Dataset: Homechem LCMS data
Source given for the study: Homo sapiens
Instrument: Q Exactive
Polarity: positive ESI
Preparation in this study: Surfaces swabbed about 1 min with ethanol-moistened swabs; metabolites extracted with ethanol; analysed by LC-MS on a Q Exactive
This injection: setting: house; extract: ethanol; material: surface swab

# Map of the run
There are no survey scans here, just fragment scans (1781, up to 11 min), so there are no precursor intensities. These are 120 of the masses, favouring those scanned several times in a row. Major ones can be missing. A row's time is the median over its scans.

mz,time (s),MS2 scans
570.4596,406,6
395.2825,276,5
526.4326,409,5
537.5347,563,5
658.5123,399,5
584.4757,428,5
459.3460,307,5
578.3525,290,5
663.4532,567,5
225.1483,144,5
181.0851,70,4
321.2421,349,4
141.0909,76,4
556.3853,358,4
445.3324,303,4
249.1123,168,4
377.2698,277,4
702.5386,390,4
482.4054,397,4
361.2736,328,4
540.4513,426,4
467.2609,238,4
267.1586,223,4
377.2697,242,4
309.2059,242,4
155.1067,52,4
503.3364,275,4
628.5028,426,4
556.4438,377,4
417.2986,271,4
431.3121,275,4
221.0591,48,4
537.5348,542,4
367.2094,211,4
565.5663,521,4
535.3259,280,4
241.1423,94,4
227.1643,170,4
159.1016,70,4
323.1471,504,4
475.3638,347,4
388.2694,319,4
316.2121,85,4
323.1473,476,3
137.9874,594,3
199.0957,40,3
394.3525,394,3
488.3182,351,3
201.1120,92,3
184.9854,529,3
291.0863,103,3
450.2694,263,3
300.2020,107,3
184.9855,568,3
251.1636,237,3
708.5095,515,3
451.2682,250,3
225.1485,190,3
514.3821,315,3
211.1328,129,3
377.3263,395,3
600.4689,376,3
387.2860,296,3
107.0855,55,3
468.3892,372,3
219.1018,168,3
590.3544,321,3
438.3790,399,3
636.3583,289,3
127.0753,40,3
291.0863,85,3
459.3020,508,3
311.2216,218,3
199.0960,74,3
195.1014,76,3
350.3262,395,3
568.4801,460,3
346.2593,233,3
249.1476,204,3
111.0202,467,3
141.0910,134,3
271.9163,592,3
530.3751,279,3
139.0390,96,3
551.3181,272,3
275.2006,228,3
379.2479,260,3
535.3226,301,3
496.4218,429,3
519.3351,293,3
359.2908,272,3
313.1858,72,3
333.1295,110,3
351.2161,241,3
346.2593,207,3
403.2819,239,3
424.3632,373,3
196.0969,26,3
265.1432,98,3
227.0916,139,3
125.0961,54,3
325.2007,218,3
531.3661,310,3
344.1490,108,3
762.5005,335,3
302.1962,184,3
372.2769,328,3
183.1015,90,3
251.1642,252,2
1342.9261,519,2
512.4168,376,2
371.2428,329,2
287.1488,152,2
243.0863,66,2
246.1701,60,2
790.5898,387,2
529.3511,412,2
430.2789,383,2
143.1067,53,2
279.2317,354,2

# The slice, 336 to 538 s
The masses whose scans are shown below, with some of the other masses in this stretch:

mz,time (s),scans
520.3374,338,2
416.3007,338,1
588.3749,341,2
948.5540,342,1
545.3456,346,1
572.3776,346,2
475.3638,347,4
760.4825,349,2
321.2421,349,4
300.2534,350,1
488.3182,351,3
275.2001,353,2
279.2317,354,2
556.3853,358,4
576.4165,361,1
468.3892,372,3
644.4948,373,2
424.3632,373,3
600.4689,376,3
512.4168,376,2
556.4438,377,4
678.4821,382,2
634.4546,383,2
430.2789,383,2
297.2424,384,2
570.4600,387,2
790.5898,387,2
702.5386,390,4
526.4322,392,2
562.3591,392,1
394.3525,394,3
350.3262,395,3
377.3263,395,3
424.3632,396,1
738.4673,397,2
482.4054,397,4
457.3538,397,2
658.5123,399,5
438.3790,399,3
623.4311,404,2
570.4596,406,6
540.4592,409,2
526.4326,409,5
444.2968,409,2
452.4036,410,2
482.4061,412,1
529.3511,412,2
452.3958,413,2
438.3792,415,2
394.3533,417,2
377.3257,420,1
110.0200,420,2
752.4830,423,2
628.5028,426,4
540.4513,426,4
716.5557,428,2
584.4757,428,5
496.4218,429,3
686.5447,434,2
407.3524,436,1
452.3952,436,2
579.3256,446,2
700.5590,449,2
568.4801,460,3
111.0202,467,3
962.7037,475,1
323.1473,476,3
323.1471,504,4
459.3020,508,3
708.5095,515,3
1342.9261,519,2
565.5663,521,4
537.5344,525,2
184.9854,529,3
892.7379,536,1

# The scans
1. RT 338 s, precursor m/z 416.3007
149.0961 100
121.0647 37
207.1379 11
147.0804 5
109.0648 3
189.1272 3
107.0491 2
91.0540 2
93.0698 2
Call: Tentative composition C22H42NO6+.
Peak assignments:
207.1379 C13H19O2+
149.0961 C10H13O+
147.0804 C10H11O+
121.0647 C8H9O+

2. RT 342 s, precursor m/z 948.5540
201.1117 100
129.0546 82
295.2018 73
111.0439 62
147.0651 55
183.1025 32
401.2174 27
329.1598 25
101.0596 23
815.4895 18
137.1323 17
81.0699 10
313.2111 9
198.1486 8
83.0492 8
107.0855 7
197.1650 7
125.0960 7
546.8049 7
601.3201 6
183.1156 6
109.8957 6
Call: Tentative composition C47H82NO18+.
Peak assignments:
601.3201 C30H49O12+
401.2174 C20H33O8+
329.1598 C16H25O7+
201.1117 C10H17O4+
198.1486 C11H20NO2+
183.1025 C10H15O3+
147.0651 C6H11O4+
137.1323 C10H17+
129.0546 C6H9O3+
125.0960 C8H13O+
111.0439 C6H7O2+
107.0855 C8H11+
101.0596 C5H9O2+
83.0492 C5H7O+
81.0699 C6H9+
Ranked candidates for C47H78O18 [M+NH4]+:
Astrasieversianin XVI, CC1OC(OC2C(OC3CCC45CC46CCC4(C)C(C7(C)CCC(C(C)(C)O)O7)C(O)CC4(C)C6CC(OC4OC(CO)C(O)C(O)C4O)C5C3(C)C)OCC(O)C2O)C(O)C(O)C1O, p=20%
none of these, p=80%

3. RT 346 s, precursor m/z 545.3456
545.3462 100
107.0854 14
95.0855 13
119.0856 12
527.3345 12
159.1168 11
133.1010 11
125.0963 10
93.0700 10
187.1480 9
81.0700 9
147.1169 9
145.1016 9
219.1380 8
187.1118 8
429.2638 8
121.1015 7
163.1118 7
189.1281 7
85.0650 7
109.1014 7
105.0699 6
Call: Ion C30H50NaO7+, likely [M+Na]+ of C30H50O7; structure open.
Peak assignments:
545.3462 C30H50NaO7+ (precursor)
527.3345 C30H48NaO6+ (H2O lost)
219.1380 C14H19O2+
189.1281 C13H17O+
187.1480 C14H19+
187.1118 C13H15O+
163.1118 C11H15O+
159.1168 C12H15+
147.1169 C11H15+
145.1016 C11H13+
133.1010 C10H13+
125.0963 C8H13O+
121.1015 C9H13+
119.0856 C9H11+
109.1014 C8H13+
107.0854 C8H11+
105.0699 C8H9+
95.0855 C7H11+
93.0700 C7H9+
85.0650 C5H9O+
81.0700 C6H9+

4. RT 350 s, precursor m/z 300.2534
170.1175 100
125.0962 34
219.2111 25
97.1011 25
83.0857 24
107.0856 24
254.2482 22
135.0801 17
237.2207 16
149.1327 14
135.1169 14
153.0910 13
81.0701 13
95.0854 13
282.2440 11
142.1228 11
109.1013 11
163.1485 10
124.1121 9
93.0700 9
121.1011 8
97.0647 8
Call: Ion C17H34NO3+, likely [M+H]+ of C17H33NO3; structure open.
Peak assignments:
282.2440 C17H32NO2+ (H2O lost)
254.2482 C16H32NO+ (CH2O2 lost)
237.2207 C16H29O+ (CH5NO2 lost)
219.2111 C16H27+
170.1175 C9H16NO2+
163.1485 C12H19+
153.0910 C9H13O2+
149.1327 C11H17+
142.1228 C8H16NO+
135.1169 C10H15+
135.0801 C9H11O+
125.0962 C8H13O+
124.1121 C8H14N+
121.1011 C9H13+
109.1013 C8H13+
107.0856 C8H11+
97.1011 C7H13+
97.0647 C6H9O+
95.0854 C7H11+
93.0700 C7H9+
83.0857 C6H11+
81.0701 C6H9+
Ranked candidates for C17H33NO3 [M+H]+:
CCCCCCCCOC(=O)CCCCCCCC(N)=O (in silico), p=11%
9-(octylamino)-9-oxononanoic acid, CCCCCCCCNC(=O)CCCCCCCC(=O)O, p=5%
none of these, p=84%

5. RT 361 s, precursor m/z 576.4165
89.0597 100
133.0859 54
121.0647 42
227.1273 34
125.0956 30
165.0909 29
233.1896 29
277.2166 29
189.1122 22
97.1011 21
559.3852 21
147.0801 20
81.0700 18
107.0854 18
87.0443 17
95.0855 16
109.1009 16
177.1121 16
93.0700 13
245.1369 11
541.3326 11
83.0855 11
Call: Low-mass fragments fit 133.0859 C6H13O3+, 121.0647 C8H9O+, 109.1009 C8H13+, 107.0854 C8H11+, 97.1011 C7H13+, 95.0855 C7H11+, 93.0700 C7H9+, 89.0597 C4H9O2+, 87.0443 C4H7O2+, 83.0855 C6H11+, 81.0700 C6H9+. Commonly read as 133.0859 (polyethylene glycol unit), 89.0597 (polyethylene glycol unit), though other structures fit. No confident formula. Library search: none.

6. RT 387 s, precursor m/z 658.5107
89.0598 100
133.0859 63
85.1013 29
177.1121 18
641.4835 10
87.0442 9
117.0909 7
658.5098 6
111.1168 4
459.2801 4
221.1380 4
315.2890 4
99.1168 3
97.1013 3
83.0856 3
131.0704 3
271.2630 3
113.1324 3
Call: Level 3: related to the [M+NH4]+ ion of Polidocanol, CCCCCCCCCCCCOCCOCCOCCOCCOCCOCCOCCOCCOCCO, with +C3H6O (+58.0419 Da). (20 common, 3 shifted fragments) That gives C33H68O11 ([M+NH4]+). Treat the relationship as a lead only.
Peak assignments:
658.5098 C33H72NO11+ (precursor)
641.4835 C33H69O11+ (NH3 lost)
315.2890 C19H39O3+
271.2630 C17H35O2+
221.1380 C10H21O5+
177.1121 C8H17O4+
133.0859 C6H13O3+
131.0704 C6H11O3+
117.0909 C6H13O2+
113.1324 C8H17+
111.1168 C8H15+
99.1168 C7H15+
97.1013 C7H13+
89.0598 C4H9O2+
87.0442 C4H7O2+
85.1013 C6H13+
83.0856 C6H11+

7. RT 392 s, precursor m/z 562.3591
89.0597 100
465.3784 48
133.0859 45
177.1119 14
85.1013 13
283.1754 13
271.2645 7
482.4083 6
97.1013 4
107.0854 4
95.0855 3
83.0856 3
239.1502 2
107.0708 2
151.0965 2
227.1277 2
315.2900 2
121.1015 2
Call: Ion C25H56NO10S+, likely [M+NH4]+ of C25H52O10S; structure open. Likely class: Organic sulfuric acids and derivatives.
Peak assignments:
465.3784 C25H53O7+ (H3NO3S lost)
283.1754 C12H27O7+
177.1119 C8H17O4+
133.0859 C6H13O3+
89.0597 C4H9O2+
85.1013 C6H13+
Ranked candidates for C25H52O10S [M+NH4]+:
CCCCCCCCCCCCCOCCOCCOCCOCCOCCOCCOS(=O)(=O)O, p=47%
none of these, p=53%

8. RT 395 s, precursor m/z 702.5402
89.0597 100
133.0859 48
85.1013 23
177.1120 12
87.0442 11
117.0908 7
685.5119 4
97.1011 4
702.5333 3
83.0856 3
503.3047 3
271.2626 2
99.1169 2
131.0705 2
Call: Ion C35H76NO12+, likely [M+NH4]+ of C35H72O12; structure open. Likely class: Organooxygen compounds.
Peak assignments:
702.5333 C35H76NO12+ (precursor)
177.1120 C8H17O4+
133.0859 C6H13O3+
117.0908 C6H13O2+
89.0597 C4H9O2+
87.0442 C4H7O2+
85.1013 C6H13+
Ranked candidates for C35H72O12 [M+NH4]+:
CCCCCCCCCCCCCOCCOCCOCCOCCOCCOCCOCCOCCOCCOCCOCCO, p=47%
CC(C)CCCCCCCCCCOCCOCCOCCOCCOCCOCCOCCOCCOCCOCCOCCO, p=4%
none of these, p=49%

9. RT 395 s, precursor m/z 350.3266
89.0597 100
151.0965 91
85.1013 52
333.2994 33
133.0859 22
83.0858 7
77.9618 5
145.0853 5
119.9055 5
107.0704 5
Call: [M+NH4]+ of C19H40O4; a weak lead is 2-[2-(2-tridecoxyethoxy)ethoxy]ethanol, CCCCCCCCCCCCCOCCOCCOCCO or something close to it. Likely class: Organooxygen compounds.
Peak assignments:
333.2994 C19H41O4+ (NH3 lost)
151.0965 C6H15O4+
145.0853 C7H13O3+
107.0704 C4H11O3+
85.1013 C6H13+
83.0858 C6H11+

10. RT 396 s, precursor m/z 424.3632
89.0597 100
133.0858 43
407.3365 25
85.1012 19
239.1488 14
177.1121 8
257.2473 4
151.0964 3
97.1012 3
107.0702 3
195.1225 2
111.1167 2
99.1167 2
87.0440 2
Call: [M+NH4]+ of C22H46O6; probably Laureth-5, CCCCCCCCCCCCOCCOCCOCCOCCOCCO or a near isomer. Likely class: Organooxygen compounds.
Peak assignments:
407.3365 C22H47O6+ (NH3 lost)
239.1488 C10H23O6+
85.1012 C6H13+

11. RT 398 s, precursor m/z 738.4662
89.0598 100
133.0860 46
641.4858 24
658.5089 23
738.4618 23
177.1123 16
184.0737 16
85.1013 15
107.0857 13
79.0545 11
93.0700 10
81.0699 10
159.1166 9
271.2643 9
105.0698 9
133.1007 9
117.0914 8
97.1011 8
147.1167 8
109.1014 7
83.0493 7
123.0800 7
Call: Tentative composition C33H72NO14S+.
Peak assignments:
738.4618 C33H72NO14S+ (precursor)
641.4858 C33H69O11+ (H3NO3S lost)
271.2643 C17H35O2+
177.1123 C8H17O4+
159.1166 C12H15+
147.1167 C11H15+
133.1007 C10H13+
133.0860 C6H13O3+
123.0800 C8H11O+
117.0914 C6H13O2+
109.1014 C8H13+
107.0857 C8H11+
105.0698 C8H9+
97.1011 C7H13+
93.0700 C7H9+
89.0598 C4H9O2+
85.1013 C6H13+
83.0493 C5H7O+
81.0699 C6H9+
79.0545 C6H7+
Ranked candidates for C33H68O14S [M+NH4]+:
CCCCCCCCCCCCCOCCOCCOCCOCCOCCOCCOCCOCCOCCOCCOS(=O)(=O)O, p=43%
none of these, p=57%

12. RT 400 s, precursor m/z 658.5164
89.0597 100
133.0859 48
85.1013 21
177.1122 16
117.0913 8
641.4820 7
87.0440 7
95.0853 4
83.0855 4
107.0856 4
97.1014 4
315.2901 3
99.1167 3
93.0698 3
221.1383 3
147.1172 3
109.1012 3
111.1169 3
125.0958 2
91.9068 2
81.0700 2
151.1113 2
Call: Low-mass fragments fit 133.0859 C6H13O3+, 117.0913 C6H13O2+, 89.0597 C4H9O2+, 87.0440 C4H7O2+, 85.1013 C6H13+. Commonly read as 133.0859 (polyethylene glycol unit), 89.0597 (polyethylene glycol unit), though other structures fit. No confident formula. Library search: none.

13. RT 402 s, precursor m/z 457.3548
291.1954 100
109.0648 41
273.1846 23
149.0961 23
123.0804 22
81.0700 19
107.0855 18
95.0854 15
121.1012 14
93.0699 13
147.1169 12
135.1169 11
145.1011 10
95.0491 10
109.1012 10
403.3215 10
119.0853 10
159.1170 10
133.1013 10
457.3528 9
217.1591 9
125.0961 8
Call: Losses from the precursor: 3 H2O to 403.3215. Low-mass fragments fit 159.1170 C12H15+, 149.0961 C10H13O+, 147.1169 C11H15+, 145.1011 C11H13+, 135.1169 C10H15+, 133.1013 C10H13+, 125.0961 C8H13O+, 123.0804 C8H11O+, 121.1012 C9H13+, 119.0853 C9H11+, 109.1012 C8H13+, 109.0648 C7H9O+, 107.0855 C8H11+, 95.0854 C7H11+, 95.0491 C6H7O+, 93.0699 C7H9+, 81.0700 C6H9+. No confident formula. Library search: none.

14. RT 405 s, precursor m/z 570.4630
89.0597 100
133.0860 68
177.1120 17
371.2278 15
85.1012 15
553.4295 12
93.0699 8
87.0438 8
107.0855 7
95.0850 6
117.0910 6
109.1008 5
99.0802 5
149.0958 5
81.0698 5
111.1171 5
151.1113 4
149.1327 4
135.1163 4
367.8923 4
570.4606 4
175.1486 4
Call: Low-mass fragments fit 133.0860 C6H13O3+, 117.0910 C6H13O2+, 109.1008 C8H13+, 107.0855 C8H11+, 95.0850 C7H11+, 93.0699 C7H9+, 89.0597 C4H9O2+, 87.0438 C4H7O2+, 85.1012 C6H13+. Commonly read as 133.0860 (polyethylene glycol unit), 89.0597 (polyethylene glycol unit), though other structures fit. No confident formula. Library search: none.

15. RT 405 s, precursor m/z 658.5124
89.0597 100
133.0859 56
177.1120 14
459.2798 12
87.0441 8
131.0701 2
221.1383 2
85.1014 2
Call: Ion C33H72NO11+, likely [M+NH4]+ of C33H68O11; structure open. Likely class: Organooxygen compounds.
Peak assignments:
459.2798 C20H43O11+
177.1120 C8H17O4+
133.0859 C6H13O3+
89.0597 C4H9O2+
87.0441 C4H7O2+
Ranked candidates for C33H68O11 [M+NH4]+:
C13-Alcohol-10-ethoxylate, CCCCCCCCCCCCCOCCOCCOCCOCCOCCOCCOCCOCCOCCOCCO, p=23%
CCCCCCCCCCCC(C)OCCOCCOCCOCCOCCOCCOCCOCCOCCOCCO, p=20%
CC(C)CCCCCCCCCCOCCOCCOCCOCCOCCOCCOCCOCCOCCOCCO, p=5%
none of these, p=52%

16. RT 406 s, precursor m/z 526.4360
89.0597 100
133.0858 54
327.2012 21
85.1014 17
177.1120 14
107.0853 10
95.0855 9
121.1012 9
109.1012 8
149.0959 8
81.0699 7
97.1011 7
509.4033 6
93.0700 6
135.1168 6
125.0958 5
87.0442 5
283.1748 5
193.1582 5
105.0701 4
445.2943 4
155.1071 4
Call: Low-mass fragments fit 135.1168 C10H15+, 133.0858 C6H13O3+, 121.1012 C9H13+, 109.1012 C8H13+, 107.0853 C8H11+, 97.1011 C7H13+, 95.0855 C7H11+, 93.0700 C7H9+, 89.0597 C4H9O2+, 87.0442 C4H7O2+, 85.1014 C6H13+, 81.0699 C6H9+. Commonly read as 133.0858 (polyethylene glycol unit), 89.0597 (polyethylene glycol unit), though other structures fit. No confident formula. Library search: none.

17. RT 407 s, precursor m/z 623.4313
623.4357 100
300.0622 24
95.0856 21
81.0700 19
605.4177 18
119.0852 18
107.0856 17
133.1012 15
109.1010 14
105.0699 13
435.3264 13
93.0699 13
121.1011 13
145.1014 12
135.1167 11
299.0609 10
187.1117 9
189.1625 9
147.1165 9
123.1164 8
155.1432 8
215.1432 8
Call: Low-mass fragments fit 155.1432 C10H19O+, 147.1165 C11H15+, 145.1014 C11H13+, 135.1167 C10H15+, 133.1012 C10H13+, 123.1164 C9H15+, 121.1011 C9H13+, 119.0852 C9H11+, 109.1010 C8H13+, 107.0856 C8H11+, 105.0699 C8H9+, 95.0856 C7H11+, 93.0699 C7H9+, 81.0700 C6H9+. No confident formula. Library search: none.

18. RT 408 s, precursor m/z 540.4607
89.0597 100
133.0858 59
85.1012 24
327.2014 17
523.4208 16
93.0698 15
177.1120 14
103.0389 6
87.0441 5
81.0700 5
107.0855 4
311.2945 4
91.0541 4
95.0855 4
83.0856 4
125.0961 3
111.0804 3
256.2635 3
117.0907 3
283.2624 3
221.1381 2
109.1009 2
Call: Tentative composition C32H62NO5+. The call may need more than this one scan.
Peak assignments:
311.2945 C20H39O2+
107.0855 C8H11+
103.0389 C4H7O3+
93.0698 C7H9+
91.0541 C7H7+
87.0441 C4H7O2+
85.1012 C6H13+
81.0700 C6H9+

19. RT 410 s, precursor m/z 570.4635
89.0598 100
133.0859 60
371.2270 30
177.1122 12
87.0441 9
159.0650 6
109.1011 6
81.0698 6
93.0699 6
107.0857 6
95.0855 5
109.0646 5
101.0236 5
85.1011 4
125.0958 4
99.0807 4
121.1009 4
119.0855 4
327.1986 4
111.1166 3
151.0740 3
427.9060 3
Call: Low-mass fragments fit 133.0859 C6H13O3+, 109.1011 C8H13+, 107.0857 C8H11+, 95.0855 C7H11+, 93.0699 C7H9+, 89.0598 C4H9O2+, 87.0441 C4H7O2+, 81.0698 C6H9+. Commonly read as 133.0859 (polyethylene glycol unit), 89.0598 (polyethylene glycol unit), though other structures fit. No confident formula. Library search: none.

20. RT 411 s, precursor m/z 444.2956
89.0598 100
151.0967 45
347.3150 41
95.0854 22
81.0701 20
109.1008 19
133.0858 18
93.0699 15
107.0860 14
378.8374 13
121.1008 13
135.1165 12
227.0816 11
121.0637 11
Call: Low-mass fragments fit 135.1165 C10H15+, 133.0858 C6H13O3+, 121.1008 C9H13+, 109.1008 C8H13+, 107.0860 C8H11+, 95.0854 C7H11+, 93.0699 C7H9+, 89.0598 C4H9O2+, 81.0701 C6H9+. Commonly read as 133.0858 (polyethylene glycol unit), 89.0598 (polyethylene glycol unit), though other structures fit. No confident formula. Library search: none.

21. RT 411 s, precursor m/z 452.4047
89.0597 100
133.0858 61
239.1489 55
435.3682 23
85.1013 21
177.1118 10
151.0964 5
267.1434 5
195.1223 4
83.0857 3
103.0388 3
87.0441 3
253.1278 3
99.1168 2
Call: Low-mass fragments fit 133.0858 C6H13O3+, 89.0597 C4H9O2+, 85.1013 C6H13+. Commonly read as 133.0858 (polyethylene glycol unit), 89.0597 (polyethylene glycol unit), though other structures fit. No confident formula. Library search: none.

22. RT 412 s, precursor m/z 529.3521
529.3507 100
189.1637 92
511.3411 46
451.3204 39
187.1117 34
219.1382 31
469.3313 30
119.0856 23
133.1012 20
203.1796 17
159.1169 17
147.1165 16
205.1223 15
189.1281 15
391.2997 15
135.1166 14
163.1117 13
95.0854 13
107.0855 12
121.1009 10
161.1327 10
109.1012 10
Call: Tentative composition C30H50NaO6+. A better scan would help confirm this.
Peak assignments:
529.3507 C30H50NaO6+ (precursor)
511.3411 C30H48NaO5+ (H2O lost)
469.3313 C30H45O4+
451.3204 C30H43O3+
391.2997 C28H39O+
219.1382 C14H19O2+
205.1223 C13H17O2+
203.1796 C15H23+
189.1637 C14H21+
189.1281 C13H17O+
187.1117 C13H15O+
163.1117 C11H15O+
161.1327 C12H17+
159.1169 C12H15+
147.1165 C11H15+
135.1166 C10H15+
133.1012 C10H13+
121.1009 C9H13+
119.0856 C9H11+
109.1012 C8H13+
107.0855 C8H11+
95.0854 C7H11+

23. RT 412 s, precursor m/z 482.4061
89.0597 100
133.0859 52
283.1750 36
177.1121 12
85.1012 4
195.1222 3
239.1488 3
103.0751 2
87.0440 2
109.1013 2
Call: Ion C25H56NO7+, likely [M+NH4]+ of C25H52O7; structure open. Likely class: Organooxygen compounds.
Peak assignments:
283.1750 C12H27O7+
Ranked candidates for C25H52O7 [M+NH4]+:
CCCCCCCCCCCCCOCCOCCOCCOCCOCCOCCO, p=27%
CCCCCCCCCCCC(C)OCCOCCOCCOCCOCCOCCO (in silico), p=8%
none of these, p=65%

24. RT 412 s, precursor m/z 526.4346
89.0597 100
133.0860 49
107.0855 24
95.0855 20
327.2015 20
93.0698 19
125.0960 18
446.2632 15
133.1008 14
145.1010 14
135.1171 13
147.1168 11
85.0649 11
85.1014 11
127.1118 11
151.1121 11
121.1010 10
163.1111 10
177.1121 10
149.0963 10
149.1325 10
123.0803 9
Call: Low-mass fragments fit 151.1121 C10H15O+, 149.1325 C11H17+, 149.0963 C10H13O+, 147.1168 C11H15+, 145.1010 C11H13+, 135.1171 C10H15+, 133.1008 C10H13+, 133.0860 C6H13O3+, 127.1118 C8H15O+, 125.0960 C8H13O+, 123.0803 C8H11O+, 121.1010 C9H13+, 107.0855 C8H11+, 95.0855 C7H11+, 93.0698 C7H9+, 89.0597 C4H9O2+, 85.1014 C6H13+, 85.0649 C5H9O+. Commonly read as 133.0860 (polyethylene glycol unit), 89.0597 (polyethylene glycol unit), though other structures fit. No confident formula. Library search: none.

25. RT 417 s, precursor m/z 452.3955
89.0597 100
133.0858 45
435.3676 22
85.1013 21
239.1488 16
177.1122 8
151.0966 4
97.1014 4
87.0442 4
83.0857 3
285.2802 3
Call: [M+NH4]+ of C24H50O6; a weak lead is CCCCCCCCCCCCCCOCCOCCOCCOCCOCCO or something close to it. Likely class: Organooxygen compounds.
Peak assignments:
435.3676 C24H51O6+ (NH3 lost)
239.1488 C10H23O6+
151.0966 C6H15O4+
85.1013 C6H13+

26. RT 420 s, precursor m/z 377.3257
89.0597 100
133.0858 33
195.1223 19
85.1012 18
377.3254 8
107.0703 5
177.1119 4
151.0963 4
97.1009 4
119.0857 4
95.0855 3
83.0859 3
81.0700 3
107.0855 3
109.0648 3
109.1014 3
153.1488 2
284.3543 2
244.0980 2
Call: [M+H]+ of C21H44O5; a weak lead is 2-[2-[2-(2-tridecoxyethoxy)ethoxy]ethoxy]ethanol, CCCCCCCCCCCCCOCCOCCOCCOCCO or something close to it. Likely class: Organooxygen compounds.
Peak assignments:
377.3254 C21H45O5+ (precursor)
195.1223 C8H19O5+
151.0963 C6H15O4+
107.0703 C4H11O3+
85.1012 C6H13+

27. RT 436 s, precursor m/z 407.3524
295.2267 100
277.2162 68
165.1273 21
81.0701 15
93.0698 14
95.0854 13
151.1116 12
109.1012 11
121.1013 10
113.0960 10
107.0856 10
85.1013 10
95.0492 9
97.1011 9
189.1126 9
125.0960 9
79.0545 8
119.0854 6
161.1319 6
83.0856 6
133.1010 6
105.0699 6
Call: Tentative composition C26H47O3+.
Peak assignments:
295.2267 C18H31O3+
277.2162 C18H29O2+
165.1273 C11H17O+
161.1319 C12H17+
151.1116 C10H15O+
133.1010 C10H13+
125.0960 C8H13O+
121.1013 C9H13+
119.0854 C9H11+
113.0960 C7H13O+
109.1012 C8H13+
107.0856 C8H11+
105.0699 C8H9+
97.1011 C7H13+
95.0854 C7H11+
95.0492 C6H7O+
93.0698 C7H9+
85.1013 C6H13+
83.0856 C6H11+
81.0701 C6H9+
79.0545 C6H7+

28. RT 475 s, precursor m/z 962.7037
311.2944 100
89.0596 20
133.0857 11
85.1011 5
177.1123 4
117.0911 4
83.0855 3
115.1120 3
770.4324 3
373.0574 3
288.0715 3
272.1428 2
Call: Ion C48H100NO17+, likely [M+NH4]+ of C48H96O17; structure open.
Peak assignments:
311.2944 C20H39O2+
133.0857 C6H13O3+
89.0596 C4H9O2+
85.1011 C6H13+
Ranked candidates for C48H96O17 [M+NH4]+:
CCCCCCCCCCCCCCCCCC(=O)OCCOCCOCCOCCOCCOCCOCCOCCOCCOCCOCCOCCOCCOCCOCCO (in silico), p=20%
none of these, p=80%

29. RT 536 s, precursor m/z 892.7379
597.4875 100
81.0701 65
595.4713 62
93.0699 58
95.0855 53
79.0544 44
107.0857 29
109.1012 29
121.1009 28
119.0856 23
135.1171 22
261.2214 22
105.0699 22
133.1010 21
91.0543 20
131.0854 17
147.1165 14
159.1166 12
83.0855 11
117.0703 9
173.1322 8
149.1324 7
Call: triacylglycerol; TG 54:8; C57H94O6; [M+NH4]+.
Peak assignments:
597.4875 C39H65O4+
595.4713 C39H63O4+
261.2214 C18H29O+
173.1322 C13H17+
159.1166 C12H15+
149.1324 C11H17+
147.1165 C11H15+
135.1171 C10H15+
133.1010 C10H13+
131.0854 C10H11+
121.1009 C9H13+
119.0856 C9H11+
117.0703 C9H9+
109.1012 C8H13+
107.0857 C8H11+
105.0699 C8H9+
95.0855 C7H11+
93.0699 C7H9+
91.0543 C7H7+
83.0855 C6H11+
81.0701 C6H9+
79.0544 C6H7+

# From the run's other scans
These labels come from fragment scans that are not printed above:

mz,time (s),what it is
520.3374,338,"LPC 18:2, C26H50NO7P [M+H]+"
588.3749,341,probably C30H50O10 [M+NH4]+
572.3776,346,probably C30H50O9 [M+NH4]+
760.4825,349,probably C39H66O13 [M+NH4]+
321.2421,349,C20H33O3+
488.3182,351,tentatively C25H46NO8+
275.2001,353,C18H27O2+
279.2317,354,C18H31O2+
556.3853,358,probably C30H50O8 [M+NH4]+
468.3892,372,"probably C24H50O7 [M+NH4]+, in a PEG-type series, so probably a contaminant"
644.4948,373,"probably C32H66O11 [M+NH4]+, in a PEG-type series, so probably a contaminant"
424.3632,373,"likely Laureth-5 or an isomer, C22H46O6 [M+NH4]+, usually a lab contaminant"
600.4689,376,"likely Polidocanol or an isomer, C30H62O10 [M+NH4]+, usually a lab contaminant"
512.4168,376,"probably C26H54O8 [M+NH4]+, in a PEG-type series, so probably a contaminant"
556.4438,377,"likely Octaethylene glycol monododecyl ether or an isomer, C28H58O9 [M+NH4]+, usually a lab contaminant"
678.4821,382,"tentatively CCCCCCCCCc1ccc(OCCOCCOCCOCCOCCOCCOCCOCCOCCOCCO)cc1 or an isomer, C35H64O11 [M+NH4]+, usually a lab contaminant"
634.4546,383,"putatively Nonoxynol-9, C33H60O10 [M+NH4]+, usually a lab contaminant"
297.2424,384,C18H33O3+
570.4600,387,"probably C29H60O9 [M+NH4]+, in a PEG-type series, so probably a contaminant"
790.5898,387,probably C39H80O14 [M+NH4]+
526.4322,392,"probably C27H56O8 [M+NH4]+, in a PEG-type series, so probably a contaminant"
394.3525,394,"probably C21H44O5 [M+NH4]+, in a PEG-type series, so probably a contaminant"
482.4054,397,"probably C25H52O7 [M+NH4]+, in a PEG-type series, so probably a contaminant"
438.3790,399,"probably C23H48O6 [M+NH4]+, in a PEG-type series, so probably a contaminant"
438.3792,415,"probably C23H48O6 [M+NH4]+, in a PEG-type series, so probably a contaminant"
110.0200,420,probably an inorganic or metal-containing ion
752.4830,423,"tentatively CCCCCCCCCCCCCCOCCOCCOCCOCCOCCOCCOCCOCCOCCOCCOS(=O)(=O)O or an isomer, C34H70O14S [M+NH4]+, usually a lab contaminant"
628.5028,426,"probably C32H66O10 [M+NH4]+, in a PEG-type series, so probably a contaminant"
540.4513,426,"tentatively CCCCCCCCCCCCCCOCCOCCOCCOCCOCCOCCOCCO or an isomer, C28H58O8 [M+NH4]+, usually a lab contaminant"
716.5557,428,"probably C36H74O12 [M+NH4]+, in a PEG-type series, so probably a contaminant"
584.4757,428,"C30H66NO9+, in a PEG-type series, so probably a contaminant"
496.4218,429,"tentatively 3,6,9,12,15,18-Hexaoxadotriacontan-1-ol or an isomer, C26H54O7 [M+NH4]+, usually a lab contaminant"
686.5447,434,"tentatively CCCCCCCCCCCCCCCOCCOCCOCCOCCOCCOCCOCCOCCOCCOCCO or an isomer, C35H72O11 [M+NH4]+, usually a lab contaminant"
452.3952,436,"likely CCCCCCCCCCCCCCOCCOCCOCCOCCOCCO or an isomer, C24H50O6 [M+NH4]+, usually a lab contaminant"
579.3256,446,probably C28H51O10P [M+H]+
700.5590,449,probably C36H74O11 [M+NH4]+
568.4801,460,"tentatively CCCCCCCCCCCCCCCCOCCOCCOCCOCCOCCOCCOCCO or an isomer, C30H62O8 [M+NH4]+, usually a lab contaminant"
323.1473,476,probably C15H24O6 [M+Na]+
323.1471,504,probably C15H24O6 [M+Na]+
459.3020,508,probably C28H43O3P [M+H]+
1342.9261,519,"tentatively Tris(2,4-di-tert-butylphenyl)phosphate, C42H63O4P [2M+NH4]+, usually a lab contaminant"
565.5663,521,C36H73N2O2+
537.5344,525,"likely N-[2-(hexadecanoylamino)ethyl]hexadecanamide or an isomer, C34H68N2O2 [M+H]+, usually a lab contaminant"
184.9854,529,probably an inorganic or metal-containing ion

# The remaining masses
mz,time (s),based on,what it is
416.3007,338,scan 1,tentatively C22H42NO6+
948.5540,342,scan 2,tentatively C47H82NO18+
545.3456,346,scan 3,probably C30H50O7 [M+Na]+
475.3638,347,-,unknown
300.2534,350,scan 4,probably C17H33NO3 [M+H]+
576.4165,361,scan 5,unknown
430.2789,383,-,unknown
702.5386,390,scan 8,probably C35H72O12 [M+NH4]+
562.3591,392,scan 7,probably C25H52O10S [M+NH4]+
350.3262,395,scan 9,"tentatively 2-[2-(2-tridecoxyethoxy)ethoxy]ethanol or an isomer, C19H40O4 [M+NH4]+, usually a lab contaminant"
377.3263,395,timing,"probably [M+H]+ of the molecule that gives 394.3525 (C21H44O5), in a PEG-type series, so probably a contaminant"
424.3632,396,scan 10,"likely Laureth-5 or an isomer, C22H46O6 [M+NH4]+, usually a lab contaminant"
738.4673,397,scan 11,tentatively C33H72NO14S+
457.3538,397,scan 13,unknown
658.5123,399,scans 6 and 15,probably C33H68O11 [M+NH4]+
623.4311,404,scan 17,unknown
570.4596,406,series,"likely a PEG-type polymer or detergent, in a series with steps of C2H4O"
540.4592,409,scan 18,tentatively C32H62NO5+
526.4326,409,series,"likely a PEG-type polymer or detergent, in a series with steps of C2H4O"
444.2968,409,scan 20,unknown
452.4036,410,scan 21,unknown
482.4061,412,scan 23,"probably C25H52O7 [M+NH4]+, in a PEG-type series, so probably a contaminant"
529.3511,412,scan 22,tentatively C30H50NaO6+
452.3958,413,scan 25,"tentatively CCCCCCCCCCCCCCOCCOCCOCCOCCOCCO or an isomer, C24H50O6 [M+NH4]+, usually a lab contaminant"
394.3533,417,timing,"probably [M+NH4]+ of the molecule that gives 377.3257 (C21H44O5), usually a lab contaminant"
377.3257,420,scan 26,"tentatively 2-[2-[2-(2-tridecoxyethoxy)ethoxy]ethoxy]ethanol or an isomer, C21H44O5 [M+H]+, usually a lab contaminant"
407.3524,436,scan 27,tentatively C26H47O3+
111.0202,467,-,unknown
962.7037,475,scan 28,probably C48H96O17 [M+NH4]+
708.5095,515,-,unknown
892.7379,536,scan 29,"TG 54:8, C57H94O6 [M+NH4]+"

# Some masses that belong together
- At 394 s, 2 masses probably come from one molecule, C21H44O5, in a PEG-type series, so probably a contaminant: 394.3525 [M+NH4]+ and 377.3263 [M+H]+.
- At 420 s, 2 masses probably come from one molecule, tentatively 2-[2-[2-(2-tridecoxyethoxy)ethoxy]ethoxy]ethanol or an isomer (C21H44O5), usually a lab contaminant: 377.3257 [M+H]+ and 394.3533 [M+NH4]+.